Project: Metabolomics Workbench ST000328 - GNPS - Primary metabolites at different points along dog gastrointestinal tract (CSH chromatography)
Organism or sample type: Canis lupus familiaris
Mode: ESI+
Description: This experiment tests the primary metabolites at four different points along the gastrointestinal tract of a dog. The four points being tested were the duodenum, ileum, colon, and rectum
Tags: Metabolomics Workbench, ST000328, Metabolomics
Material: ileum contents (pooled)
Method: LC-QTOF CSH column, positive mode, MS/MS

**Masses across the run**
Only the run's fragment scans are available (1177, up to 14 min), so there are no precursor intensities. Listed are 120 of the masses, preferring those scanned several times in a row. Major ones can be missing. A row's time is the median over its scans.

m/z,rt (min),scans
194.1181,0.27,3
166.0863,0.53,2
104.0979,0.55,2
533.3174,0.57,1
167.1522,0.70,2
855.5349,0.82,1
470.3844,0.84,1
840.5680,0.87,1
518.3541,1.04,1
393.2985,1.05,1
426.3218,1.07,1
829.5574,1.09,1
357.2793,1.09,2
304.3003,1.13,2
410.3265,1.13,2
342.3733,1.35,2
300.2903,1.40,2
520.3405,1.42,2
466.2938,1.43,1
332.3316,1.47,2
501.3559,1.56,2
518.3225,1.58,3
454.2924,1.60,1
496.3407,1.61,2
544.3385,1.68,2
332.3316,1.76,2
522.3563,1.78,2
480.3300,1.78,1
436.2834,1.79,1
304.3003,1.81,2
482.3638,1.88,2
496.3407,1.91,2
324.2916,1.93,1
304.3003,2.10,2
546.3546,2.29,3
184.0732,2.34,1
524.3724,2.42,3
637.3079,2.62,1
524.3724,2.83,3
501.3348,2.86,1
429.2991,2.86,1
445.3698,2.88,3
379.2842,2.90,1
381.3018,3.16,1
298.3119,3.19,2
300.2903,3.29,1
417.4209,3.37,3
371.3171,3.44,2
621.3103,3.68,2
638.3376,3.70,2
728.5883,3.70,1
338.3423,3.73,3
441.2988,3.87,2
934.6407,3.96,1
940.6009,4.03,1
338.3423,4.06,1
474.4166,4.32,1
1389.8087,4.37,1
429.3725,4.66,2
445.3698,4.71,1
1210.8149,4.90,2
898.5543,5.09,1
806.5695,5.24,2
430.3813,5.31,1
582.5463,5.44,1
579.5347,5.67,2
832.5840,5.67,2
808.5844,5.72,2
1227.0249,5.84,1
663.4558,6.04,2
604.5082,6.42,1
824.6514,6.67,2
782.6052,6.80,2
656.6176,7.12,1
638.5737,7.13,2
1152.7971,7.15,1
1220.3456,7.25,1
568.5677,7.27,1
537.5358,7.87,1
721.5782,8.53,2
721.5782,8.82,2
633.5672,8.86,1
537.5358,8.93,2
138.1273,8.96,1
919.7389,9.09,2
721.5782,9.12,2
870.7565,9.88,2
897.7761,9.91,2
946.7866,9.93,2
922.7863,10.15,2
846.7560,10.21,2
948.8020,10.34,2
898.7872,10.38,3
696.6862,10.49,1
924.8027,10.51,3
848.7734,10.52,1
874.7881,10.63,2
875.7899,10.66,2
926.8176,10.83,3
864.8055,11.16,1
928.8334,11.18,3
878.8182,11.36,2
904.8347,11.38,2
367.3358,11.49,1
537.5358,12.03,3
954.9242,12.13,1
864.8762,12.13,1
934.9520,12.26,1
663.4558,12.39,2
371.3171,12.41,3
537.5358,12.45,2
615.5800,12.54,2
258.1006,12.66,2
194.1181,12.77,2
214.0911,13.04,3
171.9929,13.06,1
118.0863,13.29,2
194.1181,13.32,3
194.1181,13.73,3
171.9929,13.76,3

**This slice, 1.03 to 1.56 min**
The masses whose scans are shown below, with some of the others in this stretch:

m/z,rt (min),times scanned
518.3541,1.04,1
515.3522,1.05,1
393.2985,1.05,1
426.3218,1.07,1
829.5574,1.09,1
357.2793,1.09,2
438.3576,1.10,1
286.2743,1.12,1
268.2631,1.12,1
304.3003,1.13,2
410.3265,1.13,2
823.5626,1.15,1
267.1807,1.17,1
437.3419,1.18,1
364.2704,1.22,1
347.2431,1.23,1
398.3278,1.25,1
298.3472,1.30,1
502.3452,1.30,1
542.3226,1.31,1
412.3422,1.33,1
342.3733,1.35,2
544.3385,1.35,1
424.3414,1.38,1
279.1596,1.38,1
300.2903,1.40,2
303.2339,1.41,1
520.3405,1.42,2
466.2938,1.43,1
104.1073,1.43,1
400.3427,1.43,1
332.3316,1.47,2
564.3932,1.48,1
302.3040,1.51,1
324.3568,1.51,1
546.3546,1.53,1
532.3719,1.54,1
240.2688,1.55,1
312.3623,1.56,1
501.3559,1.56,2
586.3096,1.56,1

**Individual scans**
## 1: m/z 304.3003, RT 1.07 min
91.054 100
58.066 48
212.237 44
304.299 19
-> Assigned ions: 212.237 C14H30N+, 91.054 C7H7+, 58.066 C3H8N+. Benzododecinium, CCCCCCCCCCCC[N+](C)(C)Cc1ccccc1 or a close isomer (C21H38N, [M]+). Likely class: Benzene and substituted derivatives.

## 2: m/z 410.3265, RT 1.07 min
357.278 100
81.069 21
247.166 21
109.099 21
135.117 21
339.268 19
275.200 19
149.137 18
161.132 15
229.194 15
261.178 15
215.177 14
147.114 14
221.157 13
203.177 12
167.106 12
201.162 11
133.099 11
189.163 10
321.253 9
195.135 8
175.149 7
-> C24H44NO4+; most likely C24H40O4 as [M+NH4]+. No structure assigned. Likely class: Steroids and steroid derivatives.
Structure candidates for C24H40O4 [M+NH4]+, most likely first:
  Hyodeoxycholic acid, CC(CCC(=O)O)C1CCC2C3CC(O)C4CC(O)CCC4(C)C3CCC12C (0.26)
  CC(CCC(=O)O)C1CCC2C3CCC4CCC(O)C(O)C4(C)C3CCC12C (0.06)
  CC(CCC(=O)O)C1CCC2C1C(C)CC1C2C(O)CC2CC(O)CCC21C (0.04)
  Deoxycholic acid, CC(CCC(=O)O)C1CCC2C3CCC4CC(O)CCC4(C)C3CC(O)C12C (0.04)
  CC(CCC(=O)O)C1CCC2C3CCC4CC(O)CCC4(C)C3C(O)CC12C (0.03)
  other (0.57)

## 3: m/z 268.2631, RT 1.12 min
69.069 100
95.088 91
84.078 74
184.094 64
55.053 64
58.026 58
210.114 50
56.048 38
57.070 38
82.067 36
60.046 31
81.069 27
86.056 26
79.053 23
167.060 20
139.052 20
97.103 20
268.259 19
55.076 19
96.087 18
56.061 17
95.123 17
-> Small ions: 81.069 C6H9+, 69.069 C5H9+, 57.070 C4H9+. No formula scored well. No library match.

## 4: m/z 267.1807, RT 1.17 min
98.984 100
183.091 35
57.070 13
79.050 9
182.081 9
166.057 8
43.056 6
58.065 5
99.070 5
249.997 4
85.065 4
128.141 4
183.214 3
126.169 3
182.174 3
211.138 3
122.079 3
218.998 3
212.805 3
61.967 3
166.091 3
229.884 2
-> Small ions: 58.065 C3H8N+, 57.070 C4H9+. No formula scored well. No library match.

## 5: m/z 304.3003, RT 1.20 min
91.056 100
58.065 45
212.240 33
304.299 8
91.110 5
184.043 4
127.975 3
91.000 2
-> Best ion formula, uncertain: C21H38N+. The call may need more than this one scan.

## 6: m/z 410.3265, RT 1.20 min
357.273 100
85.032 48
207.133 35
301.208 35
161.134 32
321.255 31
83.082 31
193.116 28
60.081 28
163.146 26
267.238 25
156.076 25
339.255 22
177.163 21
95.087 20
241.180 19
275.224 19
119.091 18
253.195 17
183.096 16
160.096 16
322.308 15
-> Assigned product ions: 321.255 C24H33+, 241.180 C14H25O3+, 177.163 C13H21+, 60.081 C3H10N+. Best ion formula, uncertain: C24H44NO4+. Some main peaks are unassigned, so the spectrum may be mixed.

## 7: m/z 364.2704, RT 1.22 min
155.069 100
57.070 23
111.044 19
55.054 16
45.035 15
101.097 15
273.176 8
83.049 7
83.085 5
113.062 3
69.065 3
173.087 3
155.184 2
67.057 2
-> Peaks explained: 155.069 C8H11O3+, 57.070 C4H9+. C18H38NO6+; most likely C18H34O6 as [M+NH4]+. No structure assigned. Likely class: Fatty Acyls.
Structure candidates for C18H34O6 [M+NH4]+, most likely first:
  bis(2-butoxyethyl) hexanedioate, CCCCOCCOC(=O)CCCCC(=O)OCCOCCCC (0.43)
  6-O-[2-(2-butoxyethoxy)ethyl] 1-O-butyl hexanedioate, CCCCOCCOCCOC(=O)CCCCC(=O)OCCCC (0.08)
  6-(3,3-dibutoxybutan-2-yloxy)-6-oxohexanoic acid, CCCCOC(C)(OCCCC)C(C)OC(=O)CCCCC(=O)O (0.03)
  bis(1-butoxyethyl) hexanedioate, CCCCOC(C)OC(=O)CCCCC(=O)OC(C)OCCCC (0.03)
  other (0.43)

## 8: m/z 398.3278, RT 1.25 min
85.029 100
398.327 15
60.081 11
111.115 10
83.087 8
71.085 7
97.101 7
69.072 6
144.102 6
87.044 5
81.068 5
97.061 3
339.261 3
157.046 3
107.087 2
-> Fragment formulas: 85.029 C4H5O2+, 71.085 C5H11+, 60.081 C3H10N+. C23H44NO4+; most likely C23H44NO4 as [M]+. No structure assigned. Likely class: Fatty Acyls.

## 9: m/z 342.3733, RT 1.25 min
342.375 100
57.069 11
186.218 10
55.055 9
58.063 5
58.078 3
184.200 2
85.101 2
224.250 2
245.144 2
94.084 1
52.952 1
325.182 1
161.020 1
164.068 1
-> Small ions: 85.101 C6H13+, 57.069 C4H9+, 55.055 C4H7+. No formula scored well. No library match.

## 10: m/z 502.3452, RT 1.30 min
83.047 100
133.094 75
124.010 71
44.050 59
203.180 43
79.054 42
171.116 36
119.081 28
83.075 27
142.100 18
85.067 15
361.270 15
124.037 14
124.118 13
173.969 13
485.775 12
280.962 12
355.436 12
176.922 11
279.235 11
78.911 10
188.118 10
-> Small ions: 171.116 C13H15+, 119.081 C4H11N2O2+, 79.054 C6H7+, 44.050 C2H6N+. No formula scored well. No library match.

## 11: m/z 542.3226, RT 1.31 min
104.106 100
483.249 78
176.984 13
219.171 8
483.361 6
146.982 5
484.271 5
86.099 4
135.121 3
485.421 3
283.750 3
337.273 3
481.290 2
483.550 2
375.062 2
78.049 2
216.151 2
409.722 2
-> Assigned ions: 219.171 C13H24NaO+, 146.982 C2H5NaO4P+, 104.106 C5H14NO+. Likely the lipid LPC 18:2 (C26H50NO7P, [M+Na]+).

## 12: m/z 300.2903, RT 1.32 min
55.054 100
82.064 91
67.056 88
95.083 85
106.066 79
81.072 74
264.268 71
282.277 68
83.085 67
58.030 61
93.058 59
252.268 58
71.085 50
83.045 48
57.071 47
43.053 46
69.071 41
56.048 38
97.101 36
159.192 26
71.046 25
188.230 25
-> Precursor loses 2 H2O to 264.268. Peaks explained: 264.268 C18H34N+, 252.268 C17H34N+, 83.085 C6H11+, 82.064 C5H8N+, 71.085 C5H11+, 55.054 C4H7+. The ion is C18H38NO2+.

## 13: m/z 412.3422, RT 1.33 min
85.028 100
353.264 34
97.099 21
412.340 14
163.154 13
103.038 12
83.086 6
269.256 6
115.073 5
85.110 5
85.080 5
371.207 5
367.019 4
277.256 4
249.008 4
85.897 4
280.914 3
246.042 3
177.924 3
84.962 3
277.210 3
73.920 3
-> Fragment formulas: 103.038 C4H7O3+, 85.028 C4H5O2+. Best ion formula, uncertain: C24H46NO4+.

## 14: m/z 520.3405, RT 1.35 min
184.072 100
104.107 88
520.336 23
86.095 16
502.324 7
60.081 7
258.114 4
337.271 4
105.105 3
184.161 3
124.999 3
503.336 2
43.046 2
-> LPC 18:2, C26H50NO7P, [M+H]+; lysophosphatidylcholine by its class-specific fragments. Double-bond position and branching are not determined.

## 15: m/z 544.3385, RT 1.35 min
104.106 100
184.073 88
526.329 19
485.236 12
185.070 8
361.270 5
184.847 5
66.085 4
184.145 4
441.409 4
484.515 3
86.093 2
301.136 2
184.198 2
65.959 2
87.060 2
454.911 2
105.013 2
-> Peaks explained: 526.329 C28H49NO6P+, 184.073 C5H15NO4P+, 104.106 C5H14NO+. lysophosphatidylcholine; LPC 20:4; C28H50NO7P; [M+H]+.

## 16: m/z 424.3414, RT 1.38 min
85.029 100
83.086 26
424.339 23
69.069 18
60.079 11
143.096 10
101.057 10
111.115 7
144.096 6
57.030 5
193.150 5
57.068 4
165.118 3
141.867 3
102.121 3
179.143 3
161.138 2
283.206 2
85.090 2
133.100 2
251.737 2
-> Small ions: 83.086 C6H11+, 69.069 C5H9+. No formula scored well. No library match.

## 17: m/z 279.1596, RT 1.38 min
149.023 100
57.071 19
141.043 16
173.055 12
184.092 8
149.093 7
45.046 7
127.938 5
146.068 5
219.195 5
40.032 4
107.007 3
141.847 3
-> C16H23O4+; most likely C16H22O4 as [M+H]+. No structure assigned. Likely class: Benzene and substituted derivatives.
Structure candidates for C16H22O4 [M+H]+, most likely first:
  Dibutyl phthalate, CCCCOC(=O)c1ccccc1C(=O)OCCCC (0.33)
  Diisobutyl phthalate, CC(C)COC(=O)c1ccccc1C(=O)OCC(C)C (0.13)
  Octyl hydrogen phthalate, CCCCCCCCOC(=O)c1ccccc1C(=O)O (0.07)
  2-Methyl butyl propyl phthalate, CCCOC(=O)c1ccccc1C(=O)OCC(C)CC (0.06)
  other (0.41)

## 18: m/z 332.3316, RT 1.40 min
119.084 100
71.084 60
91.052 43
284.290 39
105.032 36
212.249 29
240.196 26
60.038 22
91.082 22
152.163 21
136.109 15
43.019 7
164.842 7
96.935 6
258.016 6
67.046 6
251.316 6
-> The ion is C23H42N+. Some main peaks are unassigned, so the spectrum may be mixed.

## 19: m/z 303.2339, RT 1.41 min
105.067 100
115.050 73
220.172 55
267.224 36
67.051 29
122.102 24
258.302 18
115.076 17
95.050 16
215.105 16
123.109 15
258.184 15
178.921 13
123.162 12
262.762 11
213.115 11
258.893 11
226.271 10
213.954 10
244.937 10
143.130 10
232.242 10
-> Small ions: 115.076 C6H11O2+. No formula scored well. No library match.

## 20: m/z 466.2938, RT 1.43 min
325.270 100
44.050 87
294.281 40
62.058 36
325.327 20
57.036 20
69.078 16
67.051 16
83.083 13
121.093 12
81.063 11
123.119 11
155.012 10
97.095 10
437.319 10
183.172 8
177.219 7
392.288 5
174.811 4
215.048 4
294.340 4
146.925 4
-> Fragments are those of a lysophosphatidylethanolamine. Mass fits LPE 17:1, C22H44NO7P, as [M+H]+. Double-bond position and branching are not determined.

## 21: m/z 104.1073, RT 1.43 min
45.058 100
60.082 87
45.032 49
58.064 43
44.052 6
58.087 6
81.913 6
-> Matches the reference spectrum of Choline. Formula C5H14NO, ion [M]+, structure C[N+](C)(C)CCO. Compound class: Organic nitrogen compounds / Organonitrogen compounds.

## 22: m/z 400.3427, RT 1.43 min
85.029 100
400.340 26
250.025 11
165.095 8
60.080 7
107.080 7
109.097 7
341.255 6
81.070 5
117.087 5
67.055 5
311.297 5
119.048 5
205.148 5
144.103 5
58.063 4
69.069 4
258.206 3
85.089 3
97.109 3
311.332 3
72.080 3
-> Peaks explained: 85.029 C4H5O2+, 81.070 C6H9+, 67.055 C5H7+, 60.080 C3H10N+. The ion is C23H46NO4+. Likely class: Fatty Acyls.

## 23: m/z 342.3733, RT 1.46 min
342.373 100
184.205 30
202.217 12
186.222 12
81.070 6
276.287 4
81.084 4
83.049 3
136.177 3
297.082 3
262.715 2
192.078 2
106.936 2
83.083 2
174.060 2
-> Small ions: 83.049 C5H7O+, 81.070 C6H9+. No formula scored well. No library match.

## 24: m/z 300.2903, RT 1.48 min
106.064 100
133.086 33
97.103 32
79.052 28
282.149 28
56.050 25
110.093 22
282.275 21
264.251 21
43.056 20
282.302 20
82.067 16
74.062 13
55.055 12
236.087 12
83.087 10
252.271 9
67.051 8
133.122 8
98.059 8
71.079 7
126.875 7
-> Peaks explained: 133.122 C7H17O2+, 56.050 C3H6N+. C18H38NO2+; most likely C18H37NO2 as [M+H]+. No structure assigned. Some main peaks are unassigned, so the spectrum may be mixed.

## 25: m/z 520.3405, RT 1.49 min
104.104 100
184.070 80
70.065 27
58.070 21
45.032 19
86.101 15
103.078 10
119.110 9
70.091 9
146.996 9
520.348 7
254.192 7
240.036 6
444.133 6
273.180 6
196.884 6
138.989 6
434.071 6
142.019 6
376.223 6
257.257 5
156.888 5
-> Fragments: 376.223 C18H35NO5P+, 70.065 C4H8N+. The ion is C26H51NO7P+.

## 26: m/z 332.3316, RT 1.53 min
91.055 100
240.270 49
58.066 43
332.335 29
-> The ion is C23H42N+. This scan alone may not settle the call.

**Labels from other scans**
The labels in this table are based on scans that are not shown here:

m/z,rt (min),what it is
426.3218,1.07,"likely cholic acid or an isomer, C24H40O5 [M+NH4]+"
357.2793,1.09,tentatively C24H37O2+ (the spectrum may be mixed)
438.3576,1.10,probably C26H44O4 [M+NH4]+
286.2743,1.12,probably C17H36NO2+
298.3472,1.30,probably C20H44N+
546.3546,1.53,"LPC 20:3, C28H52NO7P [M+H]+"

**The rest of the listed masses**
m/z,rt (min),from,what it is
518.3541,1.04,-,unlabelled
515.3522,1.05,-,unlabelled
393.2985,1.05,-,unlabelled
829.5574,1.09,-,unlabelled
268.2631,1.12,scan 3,unlabelled
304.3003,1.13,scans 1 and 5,"Benzododecinium or an isomer, C21H38N [M]+, usually a lab contaminant"
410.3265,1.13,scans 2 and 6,probably C24H40O4 [M+NH4]+
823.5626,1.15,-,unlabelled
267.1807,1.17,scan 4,unlabelled
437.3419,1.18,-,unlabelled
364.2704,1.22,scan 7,probably C18H34O6 [M+NH4]+
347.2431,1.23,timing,probably [M+H]+ of the molecule that gives 364.2704 (C18H34O6)
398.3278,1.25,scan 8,probably C23H44NO4 [M]+
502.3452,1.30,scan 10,unlabelled
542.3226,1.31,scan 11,"likely LPC 18:2, C26H50NO7P [M+Na]+"
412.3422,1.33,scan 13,tentatively C24H46NO4+
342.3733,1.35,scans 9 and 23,unlabelled
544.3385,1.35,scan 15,"LPC 20:4, C28H50NO7P [M+H]+"
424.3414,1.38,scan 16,unlabelled
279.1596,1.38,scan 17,probably C16H22O4 [M+H]+
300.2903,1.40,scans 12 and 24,probably C18H37NO2 [M+H]+ (the spectrum may be mixed)
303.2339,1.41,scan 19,unlabelled
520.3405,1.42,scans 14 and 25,"LPC 18:2, C26H50NO7P [M+H]+"
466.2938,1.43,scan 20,"LPE 17:1, C22H44NO7P [M+H]+"
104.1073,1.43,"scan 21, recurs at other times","putatively Choline, C5H14NO [M]+ (perhaps background, or a peak's tail)"
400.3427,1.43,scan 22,C23H46NO4+
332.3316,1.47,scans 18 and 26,probably C23H42N+ (the spectrum may be mixed)
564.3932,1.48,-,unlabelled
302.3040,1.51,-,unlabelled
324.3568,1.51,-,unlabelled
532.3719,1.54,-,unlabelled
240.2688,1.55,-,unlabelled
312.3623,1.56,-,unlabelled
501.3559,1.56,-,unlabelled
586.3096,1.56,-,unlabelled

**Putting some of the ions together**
- At 1.22 min, 2 masses probably come from one molecule, C18H34O6: 364.2704 [M+NH4]+ and 347.2431 [M+H]+.